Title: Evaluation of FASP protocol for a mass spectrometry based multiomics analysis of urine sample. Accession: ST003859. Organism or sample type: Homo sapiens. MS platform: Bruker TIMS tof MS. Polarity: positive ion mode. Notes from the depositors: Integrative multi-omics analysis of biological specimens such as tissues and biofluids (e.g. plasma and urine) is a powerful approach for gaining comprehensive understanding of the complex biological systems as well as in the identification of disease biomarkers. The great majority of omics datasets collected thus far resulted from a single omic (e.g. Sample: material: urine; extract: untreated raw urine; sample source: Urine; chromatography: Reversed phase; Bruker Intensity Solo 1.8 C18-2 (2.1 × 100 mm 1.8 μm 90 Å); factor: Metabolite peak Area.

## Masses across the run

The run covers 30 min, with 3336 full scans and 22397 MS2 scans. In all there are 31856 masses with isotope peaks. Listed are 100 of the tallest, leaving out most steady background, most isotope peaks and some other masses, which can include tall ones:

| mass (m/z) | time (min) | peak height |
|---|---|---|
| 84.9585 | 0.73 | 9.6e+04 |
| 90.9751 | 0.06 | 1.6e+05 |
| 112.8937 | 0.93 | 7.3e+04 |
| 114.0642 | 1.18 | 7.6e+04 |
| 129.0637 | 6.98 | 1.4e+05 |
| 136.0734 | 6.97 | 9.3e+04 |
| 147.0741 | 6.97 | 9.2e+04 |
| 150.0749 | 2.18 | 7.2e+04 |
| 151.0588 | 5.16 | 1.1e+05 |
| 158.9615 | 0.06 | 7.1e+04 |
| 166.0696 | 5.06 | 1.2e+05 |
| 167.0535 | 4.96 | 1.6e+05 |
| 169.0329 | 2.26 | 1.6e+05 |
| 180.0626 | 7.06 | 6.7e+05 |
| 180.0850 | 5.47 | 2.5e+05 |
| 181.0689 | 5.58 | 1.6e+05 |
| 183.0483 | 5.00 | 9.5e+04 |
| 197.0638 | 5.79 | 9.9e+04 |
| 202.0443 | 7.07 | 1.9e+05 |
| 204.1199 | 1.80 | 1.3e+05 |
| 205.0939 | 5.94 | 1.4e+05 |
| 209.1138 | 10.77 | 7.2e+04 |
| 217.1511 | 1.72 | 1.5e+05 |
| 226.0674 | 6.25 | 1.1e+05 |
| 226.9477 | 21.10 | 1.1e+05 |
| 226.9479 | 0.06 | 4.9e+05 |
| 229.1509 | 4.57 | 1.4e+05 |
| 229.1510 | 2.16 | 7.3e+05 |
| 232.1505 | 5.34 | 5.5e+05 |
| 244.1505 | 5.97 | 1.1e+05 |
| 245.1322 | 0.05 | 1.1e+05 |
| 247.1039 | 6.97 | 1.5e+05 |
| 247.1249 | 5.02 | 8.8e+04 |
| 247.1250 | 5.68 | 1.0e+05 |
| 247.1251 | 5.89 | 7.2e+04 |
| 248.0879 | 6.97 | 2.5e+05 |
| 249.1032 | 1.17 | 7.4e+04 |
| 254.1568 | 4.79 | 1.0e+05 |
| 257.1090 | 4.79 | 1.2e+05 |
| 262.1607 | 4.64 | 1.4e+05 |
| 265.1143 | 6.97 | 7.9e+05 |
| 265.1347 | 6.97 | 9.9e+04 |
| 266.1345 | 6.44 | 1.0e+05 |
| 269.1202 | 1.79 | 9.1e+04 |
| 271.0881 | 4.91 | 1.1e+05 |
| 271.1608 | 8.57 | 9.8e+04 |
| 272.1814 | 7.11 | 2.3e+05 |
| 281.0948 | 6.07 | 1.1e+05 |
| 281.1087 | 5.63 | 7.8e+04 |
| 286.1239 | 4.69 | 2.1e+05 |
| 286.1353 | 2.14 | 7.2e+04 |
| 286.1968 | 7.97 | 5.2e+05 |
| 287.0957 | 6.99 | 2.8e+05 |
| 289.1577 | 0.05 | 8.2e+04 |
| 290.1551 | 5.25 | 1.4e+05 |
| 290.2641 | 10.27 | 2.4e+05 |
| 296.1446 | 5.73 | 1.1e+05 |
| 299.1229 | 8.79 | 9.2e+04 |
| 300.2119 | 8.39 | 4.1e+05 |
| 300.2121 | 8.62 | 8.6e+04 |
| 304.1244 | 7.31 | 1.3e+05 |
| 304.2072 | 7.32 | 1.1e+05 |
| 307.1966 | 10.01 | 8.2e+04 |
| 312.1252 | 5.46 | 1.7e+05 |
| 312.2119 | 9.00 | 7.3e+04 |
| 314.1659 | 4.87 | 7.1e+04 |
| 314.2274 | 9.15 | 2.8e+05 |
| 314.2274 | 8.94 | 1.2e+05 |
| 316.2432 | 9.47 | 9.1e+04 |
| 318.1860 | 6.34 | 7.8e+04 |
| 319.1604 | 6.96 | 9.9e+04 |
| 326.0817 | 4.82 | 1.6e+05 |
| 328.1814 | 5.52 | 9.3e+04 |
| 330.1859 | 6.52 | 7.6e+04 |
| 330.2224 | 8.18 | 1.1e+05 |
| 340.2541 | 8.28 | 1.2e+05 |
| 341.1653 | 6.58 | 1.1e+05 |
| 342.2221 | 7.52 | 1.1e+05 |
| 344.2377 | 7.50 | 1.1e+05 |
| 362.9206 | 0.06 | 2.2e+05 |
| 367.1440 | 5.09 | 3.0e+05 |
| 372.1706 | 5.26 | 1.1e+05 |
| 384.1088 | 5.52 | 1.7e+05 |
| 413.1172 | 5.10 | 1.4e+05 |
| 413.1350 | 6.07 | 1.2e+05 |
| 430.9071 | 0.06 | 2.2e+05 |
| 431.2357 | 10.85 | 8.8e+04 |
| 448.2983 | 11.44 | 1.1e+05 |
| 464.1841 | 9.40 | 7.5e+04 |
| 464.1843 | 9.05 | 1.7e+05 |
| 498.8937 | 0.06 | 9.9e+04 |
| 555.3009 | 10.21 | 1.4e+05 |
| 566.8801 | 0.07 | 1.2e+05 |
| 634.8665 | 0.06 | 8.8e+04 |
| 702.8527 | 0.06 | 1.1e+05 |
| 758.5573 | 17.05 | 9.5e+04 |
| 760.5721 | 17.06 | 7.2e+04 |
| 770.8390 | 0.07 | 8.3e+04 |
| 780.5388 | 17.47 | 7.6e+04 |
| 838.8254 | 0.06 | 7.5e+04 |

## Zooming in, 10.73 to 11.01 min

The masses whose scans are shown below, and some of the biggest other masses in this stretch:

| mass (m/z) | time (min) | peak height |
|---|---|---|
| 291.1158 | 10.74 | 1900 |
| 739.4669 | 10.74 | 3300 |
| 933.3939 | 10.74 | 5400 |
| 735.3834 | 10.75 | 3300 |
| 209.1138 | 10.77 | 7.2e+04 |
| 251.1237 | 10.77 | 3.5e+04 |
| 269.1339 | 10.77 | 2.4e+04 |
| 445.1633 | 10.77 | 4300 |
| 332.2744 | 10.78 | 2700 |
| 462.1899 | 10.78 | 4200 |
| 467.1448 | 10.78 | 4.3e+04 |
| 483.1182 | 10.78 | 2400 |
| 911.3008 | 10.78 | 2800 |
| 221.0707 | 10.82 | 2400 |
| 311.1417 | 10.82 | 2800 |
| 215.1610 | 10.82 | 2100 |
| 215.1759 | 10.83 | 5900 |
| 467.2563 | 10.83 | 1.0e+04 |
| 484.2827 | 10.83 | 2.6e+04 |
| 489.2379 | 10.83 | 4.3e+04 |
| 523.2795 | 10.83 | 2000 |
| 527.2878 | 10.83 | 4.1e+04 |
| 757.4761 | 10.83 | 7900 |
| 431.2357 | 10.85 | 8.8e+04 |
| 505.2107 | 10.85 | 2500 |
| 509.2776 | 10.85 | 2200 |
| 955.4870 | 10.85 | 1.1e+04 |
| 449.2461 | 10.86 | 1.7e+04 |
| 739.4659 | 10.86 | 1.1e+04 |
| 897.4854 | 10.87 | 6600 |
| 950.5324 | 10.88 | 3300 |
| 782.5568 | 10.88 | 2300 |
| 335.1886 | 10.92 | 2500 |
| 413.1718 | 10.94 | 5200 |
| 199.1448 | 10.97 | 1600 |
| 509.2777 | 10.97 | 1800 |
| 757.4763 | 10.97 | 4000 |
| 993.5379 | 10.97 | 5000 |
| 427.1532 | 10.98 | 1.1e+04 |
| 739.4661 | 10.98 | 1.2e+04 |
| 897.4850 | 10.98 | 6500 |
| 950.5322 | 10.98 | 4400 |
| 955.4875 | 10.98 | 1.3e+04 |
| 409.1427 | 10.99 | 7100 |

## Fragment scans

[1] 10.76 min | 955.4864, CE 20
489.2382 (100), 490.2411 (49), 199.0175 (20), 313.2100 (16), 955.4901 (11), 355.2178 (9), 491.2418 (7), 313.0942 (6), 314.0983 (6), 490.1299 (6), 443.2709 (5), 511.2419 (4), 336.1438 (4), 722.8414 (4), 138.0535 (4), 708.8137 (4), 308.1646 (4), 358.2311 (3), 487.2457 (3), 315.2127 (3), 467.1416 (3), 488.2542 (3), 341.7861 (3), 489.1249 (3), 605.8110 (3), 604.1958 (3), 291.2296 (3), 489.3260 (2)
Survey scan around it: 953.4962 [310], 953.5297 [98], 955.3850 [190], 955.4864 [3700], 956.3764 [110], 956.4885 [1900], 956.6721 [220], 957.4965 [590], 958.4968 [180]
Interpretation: Ion formula C50H76NaO16+; adduct and structure open. (p = 0.98).
Peaks: 313.2100 C19H30NaO2+; 955.4901 C50H76NaO16+ (precursor)

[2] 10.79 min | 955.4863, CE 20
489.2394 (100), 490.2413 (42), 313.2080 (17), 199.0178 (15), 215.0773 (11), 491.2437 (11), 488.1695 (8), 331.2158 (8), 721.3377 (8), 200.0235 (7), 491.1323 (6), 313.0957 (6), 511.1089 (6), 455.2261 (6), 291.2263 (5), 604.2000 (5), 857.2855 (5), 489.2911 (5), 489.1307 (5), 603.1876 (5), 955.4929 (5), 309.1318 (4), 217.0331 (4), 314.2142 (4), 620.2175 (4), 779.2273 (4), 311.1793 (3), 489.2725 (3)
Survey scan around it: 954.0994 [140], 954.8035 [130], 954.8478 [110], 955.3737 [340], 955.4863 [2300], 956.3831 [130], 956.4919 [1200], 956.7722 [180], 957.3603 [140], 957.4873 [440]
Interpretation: Ion formula C50H76NaO16+; adduct and structure open. (p = 0.98).
Peaks: 215.0773 C6H15O8+; 291.2263 C17H32NaO2+; 955.4929 C50H76NaO16+ (precursor)

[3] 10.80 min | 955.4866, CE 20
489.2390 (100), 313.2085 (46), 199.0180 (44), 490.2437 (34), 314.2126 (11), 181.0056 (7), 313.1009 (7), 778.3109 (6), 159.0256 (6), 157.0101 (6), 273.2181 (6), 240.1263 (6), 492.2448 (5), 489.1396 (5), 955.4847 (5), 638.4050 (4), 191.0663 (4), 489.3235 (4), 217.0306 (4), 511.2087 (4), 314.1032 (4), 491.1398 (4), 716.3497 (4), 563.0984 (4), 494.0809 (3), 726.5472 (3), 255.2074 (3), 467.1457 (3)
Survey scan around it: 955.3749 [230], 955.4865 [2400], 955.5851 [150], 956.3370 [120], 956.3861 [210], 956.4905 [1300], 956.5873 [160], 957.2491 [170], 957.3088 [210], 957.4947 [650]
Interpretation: Ion formula C50H76NaO16+; adduct and structure open. (p = 0.98).
Peaks: 157.0101 C4H6NaO5+; 159.0256 C4H8NaO5+; 191.0663 C9H12NaO3+; 313.2085 C19H30NaO2+; 489.3235 C29H45O6+

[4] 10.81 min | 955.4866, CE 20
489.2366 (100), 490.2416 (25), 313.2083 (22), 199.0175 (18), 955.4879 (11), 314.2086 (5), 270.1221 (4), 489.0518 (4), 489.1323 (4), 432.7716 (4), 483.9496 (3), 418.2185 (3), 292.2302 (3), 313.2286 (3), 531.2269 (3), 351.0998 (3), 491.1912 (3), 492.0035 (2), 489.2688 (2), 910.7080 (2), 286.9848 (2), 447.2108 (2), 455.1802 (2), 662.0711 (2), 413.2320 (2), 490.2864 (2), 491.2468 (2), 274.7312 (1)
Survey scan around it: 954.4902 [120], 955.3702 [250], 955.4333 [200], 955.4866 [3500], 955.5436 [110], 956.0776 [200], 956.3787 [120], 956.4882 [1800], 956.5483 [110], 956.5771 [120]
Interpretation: Ion formula C50H76NaO16+; adduct and structure open. (p = 0.98)

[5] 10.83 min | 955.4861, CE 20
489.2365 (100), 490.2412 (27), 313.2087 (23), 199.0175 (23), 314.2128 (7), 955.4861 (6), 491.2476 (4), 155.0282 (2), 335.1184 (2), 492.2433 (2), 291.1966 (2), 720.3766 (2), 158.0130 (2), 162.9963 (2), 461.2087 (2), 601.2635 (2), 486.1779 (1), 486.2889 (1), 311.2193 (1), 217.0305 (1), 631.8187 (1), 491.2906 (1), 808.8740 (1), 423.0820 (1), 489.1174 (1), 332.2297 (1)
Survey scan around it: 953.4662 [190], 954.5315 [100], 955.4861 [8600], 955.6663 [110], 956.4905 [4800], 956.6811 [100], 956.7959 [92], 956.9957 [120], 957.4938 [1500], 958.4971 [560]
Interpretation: Ion formula C50H76NaO16+; adduct and structure open. (p = 0.98).
Peaks: 313.2087 C19H30NaO2+

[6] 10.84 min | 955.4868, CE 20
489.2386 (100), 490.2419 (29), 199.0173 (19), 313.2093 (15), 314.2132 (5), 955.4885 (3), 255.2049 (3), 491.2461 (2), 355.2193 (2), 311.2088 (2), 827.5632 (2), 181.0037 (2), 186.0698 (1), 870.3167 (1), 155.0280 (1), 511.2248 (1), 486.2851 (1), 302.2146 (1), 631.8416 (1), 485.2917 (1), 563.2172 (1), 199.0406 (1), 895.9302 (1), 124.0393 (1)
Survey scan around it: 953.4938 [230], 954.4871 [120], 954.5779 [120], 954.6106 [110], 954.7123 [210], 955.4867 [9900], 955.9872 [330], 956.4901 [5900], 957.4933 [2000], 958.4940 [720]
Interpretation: Ion formula C50H76NaO16+; adduct and structure open. (p = 0.98).
Peaks: 313.2093 C19H30NaO2+; 955.4885 C50H76NaO16+ (precursor)

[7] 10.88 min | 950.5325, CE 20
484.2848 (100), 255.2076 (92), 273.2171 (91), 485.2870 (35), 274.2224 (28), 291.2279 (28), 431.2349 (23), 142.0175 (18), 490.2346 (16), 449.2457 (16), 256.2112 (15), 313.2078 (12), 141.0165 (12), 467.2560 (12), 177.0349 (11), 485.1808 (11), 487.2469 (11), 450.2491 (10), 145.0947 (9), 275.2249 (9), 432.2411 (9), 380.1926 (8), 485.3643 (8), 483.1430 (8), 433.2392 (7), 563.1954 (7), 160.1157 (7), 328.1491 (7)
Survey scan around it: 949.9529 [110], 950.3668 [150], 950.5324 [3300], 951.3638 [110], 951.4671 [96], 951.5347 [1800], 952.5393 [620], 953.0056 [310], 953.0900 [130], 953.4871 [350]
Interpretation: Tentatively Androsterone glucuronide, CC12CCC3C(CCC4CC(OC5OC(C(=O)O)C(O)C(O)C5O)CCC43C)C1CCC2=O or a related isomer (C25H38O8, [2M+NH4]+). Another ion of the same compound would help confirm this. (p = 0.57).
Peaks: 141.0165 C6H5O4+; 255.2076 C19H27+; 273.2171 C19H29O+; 291.2279 C19H31O2+; 380.1926 C16H30NO9+; 431.2349 C32H31O+; 449.2457 C32H33O2+; 450.2491 C24H36NO7+; 485.3643 C31H49O4+; 490.2346 C33H32NO3+; 563.1954 C24H35O15+

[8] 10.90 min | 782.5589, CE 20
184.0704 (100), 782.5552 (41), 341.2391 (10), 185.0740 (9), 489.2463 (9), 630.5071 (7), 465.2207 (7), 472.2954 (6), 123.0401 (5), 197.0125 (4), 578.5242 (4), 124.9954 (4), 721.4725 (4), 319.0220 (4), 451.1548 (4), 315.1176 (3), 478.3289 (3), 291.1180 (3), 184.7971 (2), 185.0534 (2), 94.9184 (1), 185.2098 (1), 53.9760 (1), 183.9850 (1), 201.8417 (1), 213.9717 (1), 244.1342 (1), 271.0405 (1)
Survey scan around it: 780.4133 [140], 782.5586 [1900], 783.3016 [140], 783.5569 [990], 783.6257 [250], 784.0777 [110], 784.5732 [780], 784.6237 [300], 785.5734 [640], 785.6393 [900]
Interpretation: Ion formula C42H82NNaO8P+; adduct and structure open. Another ion of the same compound would help confirm this. (p = 0.95).
Peaks: 123.0401 C5H8NaO2+; 472.2954 C21H47NO8P+; 782.5552 C42H82NNaO8P+ (precursor)

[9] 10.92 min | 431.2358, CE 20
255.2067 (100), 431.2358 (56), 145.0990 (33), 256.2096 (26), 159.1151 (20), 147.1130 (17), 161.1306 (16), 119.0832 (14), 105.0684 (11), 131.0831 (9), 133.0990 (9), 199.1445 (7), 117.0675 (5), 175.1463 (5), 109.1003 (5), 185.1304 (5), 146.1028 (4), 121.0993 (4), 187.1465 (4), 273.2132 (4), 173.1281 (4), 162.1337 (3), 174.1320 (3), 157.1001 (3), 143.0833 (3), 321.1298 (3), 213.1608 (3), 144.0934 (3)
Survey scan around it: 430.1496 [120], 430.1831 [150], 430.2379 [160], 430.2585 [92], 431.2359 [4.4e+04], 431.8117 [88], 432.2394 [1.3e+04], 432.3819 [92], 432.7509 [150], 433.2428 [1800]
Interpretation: Elutes with scan 7, and together they fit one molecule, C25H38O8, as [2M+NH4]+ there and [M+H-2H2O]+ here. [M+H-2H2O]+ of C25H38O8; probably Androsterone glucuronide, CC12CCC3C(CCC4CC(OC5OC(C(=O)O)C(O)C(O)C5O)CCC43C)C1CCC2=O or a near isomer. (p = 0.80).
Peaks: 105.0684 C8H9+; 109.1003 C8H13+; 117.0675 C9H9+; 119.0832 C9H11+; 121.0993 C9H13+; 131.0831 C10H11+; 133.0990 C10H13+; 145.0990 C11H13+; 159.1151 C12H15+; 161.1306 C12H17+; 175.1463 C13H19+; 185.1304 C14H17+; 255.2067 C19H27+; 431.2358 C25H35O6+ (precursor)

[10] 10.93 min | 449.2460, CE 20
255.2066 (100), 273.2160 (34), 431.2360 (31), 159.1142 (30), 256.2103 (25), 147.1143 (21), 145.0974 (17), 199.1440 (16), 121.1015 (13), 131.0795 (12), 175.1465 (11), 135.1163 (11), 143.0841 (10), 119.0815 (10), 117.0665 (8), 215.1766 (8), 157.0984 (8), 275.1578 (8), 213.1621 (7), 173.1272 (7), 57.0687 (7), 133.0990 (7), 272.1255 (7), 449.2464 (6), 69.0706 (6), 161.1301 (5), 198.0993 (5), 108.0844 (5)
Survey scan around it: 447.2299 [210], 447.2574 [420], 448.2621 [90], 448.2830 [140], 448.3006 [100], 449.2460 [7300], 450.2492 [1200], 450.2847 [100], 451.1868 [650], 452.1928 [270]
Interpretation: Elutes with scan 9, and together they fit one molecule, C25H38O8, as [M+H-2H2O]+ there and [M+H-H2O]+ here. Tentatively Androsterone glucuronide, CC12CCC3C(CCC4CC(OC5OC(C(=O)O)C(O)C(O)C5O)CCC43C)C1CCC2=O or a related isomer (C25H38O8, [M+H-H2O]+). A better scan would help confirm this. (p = 0.52).
Peaks: 57.0687 C4H9+; 69.0706 C5H9+; 121.1015 C9H13+; 133.0990 C10H13+; 135.1163 C10H15+; 143.0841 C11H11+; 147.1143 C11H15+; 159.1142 C12H15+; 161.1301 C12H17+; 175.1465 C13H19+; 213.1621 C16H21+; 215.1766 C16H23+; 255.2066 C19H27+; 431.2360 C25H35O6+; 449.2464 C25H37O7+ (precursor)

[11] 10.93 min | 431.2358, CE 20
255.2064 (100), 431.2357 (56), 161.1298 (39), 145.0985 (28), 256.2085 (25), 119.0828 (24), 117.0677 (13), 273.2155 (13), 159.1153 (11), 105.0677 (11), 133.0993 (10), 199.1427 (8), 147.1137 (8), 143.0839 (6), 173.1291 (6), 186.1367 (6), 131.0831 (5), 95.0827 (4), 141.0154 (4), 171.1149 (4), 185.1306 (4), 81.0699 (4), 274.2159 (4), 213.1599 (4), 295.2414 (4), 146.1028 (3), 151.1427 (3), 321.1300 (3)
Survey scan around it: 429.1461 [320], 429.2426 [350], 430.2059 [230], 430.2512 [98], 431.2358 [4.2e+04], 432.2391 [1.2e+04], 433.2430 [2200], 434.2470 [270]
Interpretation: Comes out with scan 7, and the two masses fit one molecule, C25H38O8, as [2M+NH4]+ there and [M+H-2H2O]+ here. So this ion is probably C25H35O6+.
Peaks: 105.0677 C8H9+; 117.0677 C9H9+; 131.0831 C10H11+; 133.0993 C10H13+; 143.0839 C11H11+; 145.0985 C11H13+; 159.1153 C12H15+; 161.1298 C12H17+; 171.1149 C13H15+; 185.1306 C14H17+; 255.2064 C19H27+; 431.2357 C25H35O6+ (precursor)

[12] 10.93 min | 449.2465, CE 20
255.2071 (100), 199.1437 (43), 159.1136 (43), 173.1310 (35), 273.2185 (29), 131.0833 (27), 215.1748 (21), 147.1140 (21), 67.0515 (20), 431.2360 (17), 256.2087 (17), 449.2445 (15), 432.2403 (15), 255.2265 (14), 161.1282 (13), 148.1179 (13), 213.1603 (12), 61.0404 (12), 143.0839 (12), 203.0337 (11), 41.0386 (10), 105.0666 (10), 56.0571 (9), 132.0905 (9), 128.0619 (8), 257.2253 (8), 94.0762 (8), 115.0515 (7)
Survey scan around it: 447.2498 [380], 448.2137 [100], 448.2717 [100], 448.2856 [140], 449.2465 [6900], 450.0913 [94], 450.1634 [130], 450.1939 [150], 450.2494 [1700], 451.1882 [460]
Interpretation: Appears at about the same time as scan 9, and together they fit one molecule, C25H38O8, as [M+H-2H2O]+ there and [M+H-H2O]+ here. Tentatively Androsterone glucuronide, CC12CCC3C(CCC4CC(OC5OC(C(=O)O)C(O)C(O)C5O)CCC43C)C1CCC2=O or a related isomer (C25H38O8, [M+H-H2O]+). A better scan would help confirm this. (p = 0.50).
Peaks: 41.0386 C3H5+; 131.0833 C10H11+; 143.0839 C11H11+; 173.1310 C13H17+; 203.0337 C11H7O4+; 213.1603 C16H21+; 255.2071 C19H27+; 257.2253 C19H29+; 273.2185 C19H29O+; 431.2360 C25H35O6+

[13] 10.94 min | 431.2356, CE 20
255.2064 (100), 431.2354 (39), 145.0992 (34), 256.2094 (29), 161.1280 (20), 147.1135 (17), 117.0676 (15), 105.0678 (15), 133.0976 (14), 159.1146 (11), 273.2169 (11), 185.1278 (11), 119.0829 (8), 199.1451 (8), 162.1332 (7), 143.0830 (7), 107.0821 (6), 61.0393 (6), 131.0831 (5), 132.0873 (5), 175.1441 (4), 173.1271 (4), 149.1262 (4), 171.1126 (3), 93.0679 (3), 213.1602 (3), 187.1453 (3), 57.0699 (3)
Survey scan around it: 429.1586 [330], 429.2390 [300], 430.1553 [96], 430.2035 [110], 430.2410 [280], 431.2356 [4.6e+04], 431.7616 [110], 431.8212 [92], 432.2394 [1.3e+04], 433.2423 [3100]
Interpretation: Appears at about the same time as scan 7, and the two masses fit one molecule, C25H38O8, as [2M+NH4]+ there and [M+H-2H2O]+ here. [M+H-2H2O]+ of C25H38O8; probably Androsterone glucuronide, CC12CCC3C(CCC4CC(OC5OC(C(=O)O)C(O)C(O)C5O)CCC43C)C1CCC2=O or a near isomer. (p = 0.80).
Peaks: 105.0678 C8H9+; 117.0676 C9H9+; 131.0831 C10H11+; 143.0830 C11H11+; 145.0992 C11H13+; 159.1146 C12H15+; 199.1451 C15H19+; 255.2064 C19H27+; 273.2169 C19H29O+

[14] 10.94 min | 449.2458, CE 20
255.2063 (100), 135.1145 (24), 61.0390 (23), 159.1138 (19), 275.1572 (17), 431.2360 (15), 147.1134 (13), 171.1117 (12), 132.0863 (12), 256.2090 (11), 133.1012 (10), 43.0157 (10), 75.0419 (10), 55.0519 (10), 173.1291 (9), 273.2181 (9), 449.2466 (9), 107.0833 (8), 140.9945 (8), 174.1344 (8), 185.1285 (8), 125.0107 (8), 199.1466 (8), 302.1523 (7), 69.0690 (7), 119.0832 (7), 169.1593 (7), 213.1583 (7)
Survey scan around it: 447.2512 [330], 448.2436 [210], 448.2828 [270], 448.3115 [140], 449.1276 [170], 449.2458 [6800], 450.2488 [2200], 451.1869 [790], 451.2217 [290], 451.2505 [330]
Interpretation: Comes out with scan 9, and the two masses fit one molecule, C25H38O8, as [M+H-2H2O]+ there and [M+H-H2O]+ here. The ion is then C25H37O7+.

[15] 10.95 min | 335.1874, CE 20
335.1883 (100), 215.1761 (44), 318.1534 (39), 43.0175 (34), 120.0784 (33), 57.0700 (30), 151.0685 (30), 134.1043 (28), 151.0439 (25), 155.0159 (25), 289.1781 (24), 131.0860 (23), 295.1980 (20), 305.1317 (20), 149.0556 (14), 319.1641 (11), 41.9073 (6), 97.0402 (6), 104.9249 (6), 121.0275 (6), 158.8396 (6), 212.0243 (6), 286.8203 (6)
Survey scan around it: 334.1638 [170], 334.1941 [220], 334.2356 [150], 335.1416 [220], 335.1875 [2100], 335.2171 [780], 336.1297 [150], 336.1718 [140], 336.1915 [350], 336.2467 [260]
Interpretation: Fragments with one fitting formula: 97.0402 C4H5N2O+, 57.0700 C4H9+, 43.0175 C2H3O+.

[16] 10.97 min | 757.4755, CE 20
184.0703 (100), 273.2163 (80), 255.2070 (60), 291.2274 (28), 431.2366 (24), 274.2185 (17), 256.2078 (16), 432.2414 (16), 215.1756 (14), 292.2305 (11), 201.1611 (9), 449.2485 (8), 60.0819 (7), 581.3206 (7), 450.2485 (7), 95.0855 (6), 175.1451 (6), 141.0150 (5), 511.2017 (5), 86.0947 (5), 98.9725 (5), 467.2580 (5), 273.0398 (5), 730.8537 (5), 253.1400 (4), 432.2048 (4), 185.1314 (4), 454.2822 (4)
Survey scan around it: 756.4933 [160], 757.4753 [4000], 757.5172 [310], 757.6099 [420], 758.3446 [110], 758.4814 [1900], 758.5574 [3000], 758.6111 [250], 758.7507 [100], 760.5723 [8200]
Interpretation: Fragments with one fitting formula: 95.0855 C7H11+, 60.0819 C3H10N+.

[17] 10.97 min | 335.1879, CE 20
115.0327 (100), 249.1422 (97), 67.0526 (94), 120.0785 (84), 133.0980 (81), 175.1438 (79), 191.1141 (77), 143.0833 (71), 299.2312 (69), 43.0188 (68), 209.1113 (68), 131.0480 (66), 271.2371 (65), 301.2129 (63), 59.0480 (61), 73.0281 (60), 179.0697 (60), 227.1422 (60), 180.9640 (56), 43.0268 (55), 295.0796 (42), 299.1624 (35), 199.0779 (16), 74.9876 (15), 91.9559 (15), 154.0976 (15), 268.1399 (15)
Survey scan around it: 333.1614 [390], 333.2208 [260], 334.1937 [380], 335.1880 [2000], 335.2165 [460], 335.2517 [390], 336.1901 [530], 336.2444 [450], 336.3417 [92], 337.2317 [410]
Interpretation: Tentative composition C16H28N2NaO4+. Another ion of the same compound would help confirm this. (p = 0.66).
Peaks: 43.0188 C2H3O+; 59.0480 C3H7O+; 73.0281 C3H5O2+; 179.0697 C10H11O3+; 191.1141 C9H16N2NaO+; 209.1113 C10H18NaO3+; 249.1422 C13H22NaO3+

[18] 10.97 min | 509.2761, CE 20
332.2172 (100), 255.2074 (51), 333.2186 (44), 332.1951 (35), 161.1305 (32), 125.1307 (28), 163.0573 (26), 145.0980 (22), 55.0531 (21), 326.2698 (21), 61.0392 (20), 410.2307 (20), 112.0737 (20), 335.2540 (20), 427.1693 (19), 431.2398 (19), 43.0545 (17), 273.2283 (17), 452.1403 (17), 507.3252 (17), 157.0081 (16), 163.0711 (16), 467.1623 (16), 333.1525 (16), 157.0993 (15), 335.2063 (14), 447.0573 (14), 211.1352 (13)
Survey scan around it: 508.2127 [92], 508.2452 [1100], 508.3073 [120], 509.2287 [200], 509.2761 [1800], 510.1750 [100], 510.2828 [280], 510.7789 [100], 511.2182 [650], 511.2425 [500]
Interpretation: Fragments with one fitting formula: 125.1307 C9H17+, 55.0531 C4H7+, 43.0545 C3H7+.

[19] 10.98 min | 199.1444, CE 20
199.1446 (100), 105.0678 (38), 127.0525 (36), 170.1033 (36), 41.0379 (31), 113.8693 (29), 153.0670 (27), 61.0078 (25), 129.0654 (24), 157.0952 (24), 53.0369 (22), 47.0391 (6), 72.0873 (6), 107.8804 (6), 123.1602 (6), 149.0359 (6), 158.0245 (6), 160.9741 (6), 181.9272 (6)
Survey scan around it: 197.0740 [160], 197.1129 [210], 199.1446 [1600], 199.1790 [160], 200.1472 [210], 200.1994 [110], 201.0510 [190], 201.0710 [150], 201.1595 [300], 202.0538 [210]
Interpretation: Ion formula C15H19+; adduct and structure open. A better scan would help confirm this.

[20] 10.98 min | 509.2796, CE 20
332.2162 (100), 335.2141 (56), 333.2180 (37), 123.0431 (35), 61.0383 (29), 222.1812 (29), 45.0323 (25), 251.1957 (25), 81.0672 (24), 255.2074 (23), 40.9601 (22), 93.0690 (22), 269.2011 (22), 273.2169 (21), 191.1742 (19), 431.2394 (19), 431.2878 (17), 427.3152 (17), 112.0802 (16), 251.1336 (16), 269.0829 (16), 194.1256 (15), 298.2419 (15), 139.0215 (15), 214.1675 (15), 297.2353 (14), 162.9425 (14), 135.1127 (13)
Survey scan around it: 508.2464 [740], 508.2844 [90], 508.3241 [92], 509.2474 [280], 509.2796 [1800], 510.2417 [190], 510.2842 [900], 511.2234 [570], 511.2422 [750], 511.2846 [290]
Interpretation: Formula candidates: C21H41N4O10+, score 0.08. Fragments with one fitting formula: 45.0323 C2H5O+.

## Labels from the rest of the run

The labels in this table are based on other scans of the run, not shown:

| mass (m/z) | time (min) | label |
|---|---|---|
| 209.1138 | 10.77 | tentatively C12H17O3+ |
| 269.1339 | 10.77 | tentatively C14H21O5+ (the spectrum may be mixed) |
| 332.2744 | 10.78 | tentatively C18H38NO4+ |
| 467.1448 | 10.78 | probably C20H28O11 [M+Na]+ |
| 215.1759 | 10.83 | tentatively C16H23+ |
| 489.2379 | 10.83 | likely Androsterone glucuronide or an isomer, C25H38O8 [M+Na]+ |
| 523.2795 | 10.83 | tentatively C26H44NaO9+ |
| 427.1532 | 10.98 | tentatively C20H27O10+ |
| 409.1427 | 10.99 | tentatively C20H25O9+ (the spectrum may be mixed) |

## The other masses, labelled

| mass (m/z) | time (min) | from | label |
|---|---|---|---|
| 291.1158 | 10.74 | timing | probably [M+Na]+ of the molecule that gives 269.1339 (tentatively C14H20O5) |
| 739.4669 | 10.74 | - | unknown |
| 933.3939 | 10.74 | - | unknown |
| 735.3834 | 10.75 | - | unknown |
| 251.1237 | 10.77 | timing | probably [M+H-H2O]+ of the molecule that gives 269.1339 (tentatively C14H20O5) |
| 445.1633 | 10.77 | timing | probably [M+H]+ of the molecule that gives 467.1448 (C20H28O11) |
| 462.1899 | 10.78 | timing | probably [M+NH4]+ of the molecule that gives 467.1448 (C20H28O11) |
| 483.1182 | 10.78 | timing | probably [M+K]+ of the molecule that gives 467.1448 (C20H28O11) |
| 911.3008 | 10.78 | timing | probably [2M+Na]+ of the molecule that gives 467.1448 (C20H28O11) |
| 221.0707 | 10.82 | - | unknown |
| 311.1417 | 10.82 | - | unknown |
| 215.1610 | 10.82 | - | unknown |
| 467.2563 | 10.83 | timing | probably [M+H]+ of the molecule that gives 489.2379 (likely Androsterone glucuronide or an isomer) |
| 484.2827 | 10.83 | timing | probably [M+NH4]+ of the molecule that gives 489.2379 (likely Androsterone glucuronide or an isomer) |
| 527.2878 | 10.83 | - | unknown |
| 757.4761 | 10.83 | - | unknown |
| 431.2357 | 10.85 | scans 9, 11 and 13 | likely Androsterone glucuronide or an isomer, C25H38O8 [M+H-2H2O]+ |
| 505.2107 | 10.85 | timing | probably [M+K]+ of the molecule that gives 489.2379 (likely Androsterone glucuronide or an isomer) |
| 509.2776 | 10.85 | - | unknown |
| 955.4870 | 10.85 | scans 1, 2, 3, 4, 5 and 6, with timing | probably [2M+Na]+ of the molecule that gives 489.2379 (likely Androsterone glucuronide or an isomer) |
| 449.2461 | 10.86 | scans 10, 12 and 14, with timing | probably [M+H-H2O]+ of the molecule that gives 431.2357 (likely Androsterone glucuronide or an isomer) |
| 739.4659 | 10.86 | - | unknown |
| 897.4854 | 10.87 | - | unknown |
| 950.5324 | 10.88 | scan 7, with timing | probably [2M+NH4]+ of the molecule that gives 489.2379 (likely Androsterone glucuronide or an isomer) |
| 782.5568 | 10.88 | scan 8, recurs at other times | probably C42H82NNaO8P+ (perhaps background, or a peak's tail) |
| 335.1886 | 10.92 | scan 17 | tentatively C16H28N2NaO4+ |
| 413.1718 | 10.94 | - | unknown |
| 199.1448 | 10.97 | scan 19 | probably C15H19+ |
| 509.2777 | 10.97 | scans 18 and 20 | unknown |
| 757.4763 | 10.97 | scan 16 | unknown |
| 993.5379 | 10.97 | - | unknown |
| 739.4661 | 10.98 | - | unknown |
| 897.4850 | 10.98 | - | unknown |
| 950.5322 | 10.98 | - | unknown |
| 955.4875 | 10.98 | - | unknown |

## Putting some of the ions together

- At 10.77 min, 3 masses probably come from one molecule, C14H20O5: 269.1339 [M+H]+, 291.1158 [M+Na]+ and 251.1237 [M+H-H2O]+.
- At 10.78 min, 5 masses probably come from one molecule, C20H28O11: 467.1448 [M+Na]+, 445.1633 [M+H]+, 462.1899 [M+NH4]+, 483.1182 [M+K]+ and 911.3008 [2M+Na]+.
- At 10.83 min, 6 masses probably come from one molecule, likely Androsterone glucuronide or an isomer (C25H38O8): 489.2379 [M+Na]+, 467.2563 [M+H]+, 484.2827 [M+NH4]+, 505.2107 [M+K]+, 955.4870 [2M+Na]+ and 950.5324 [2M+NH4]+.
- At 10.85 min, 2 masses probably come from one molecule, likely Androsterone glucuronide or an isomer (C25H38O8): 431.2357 [M+H-2H2O]+ and 449.2461 [M+H-H2O]+.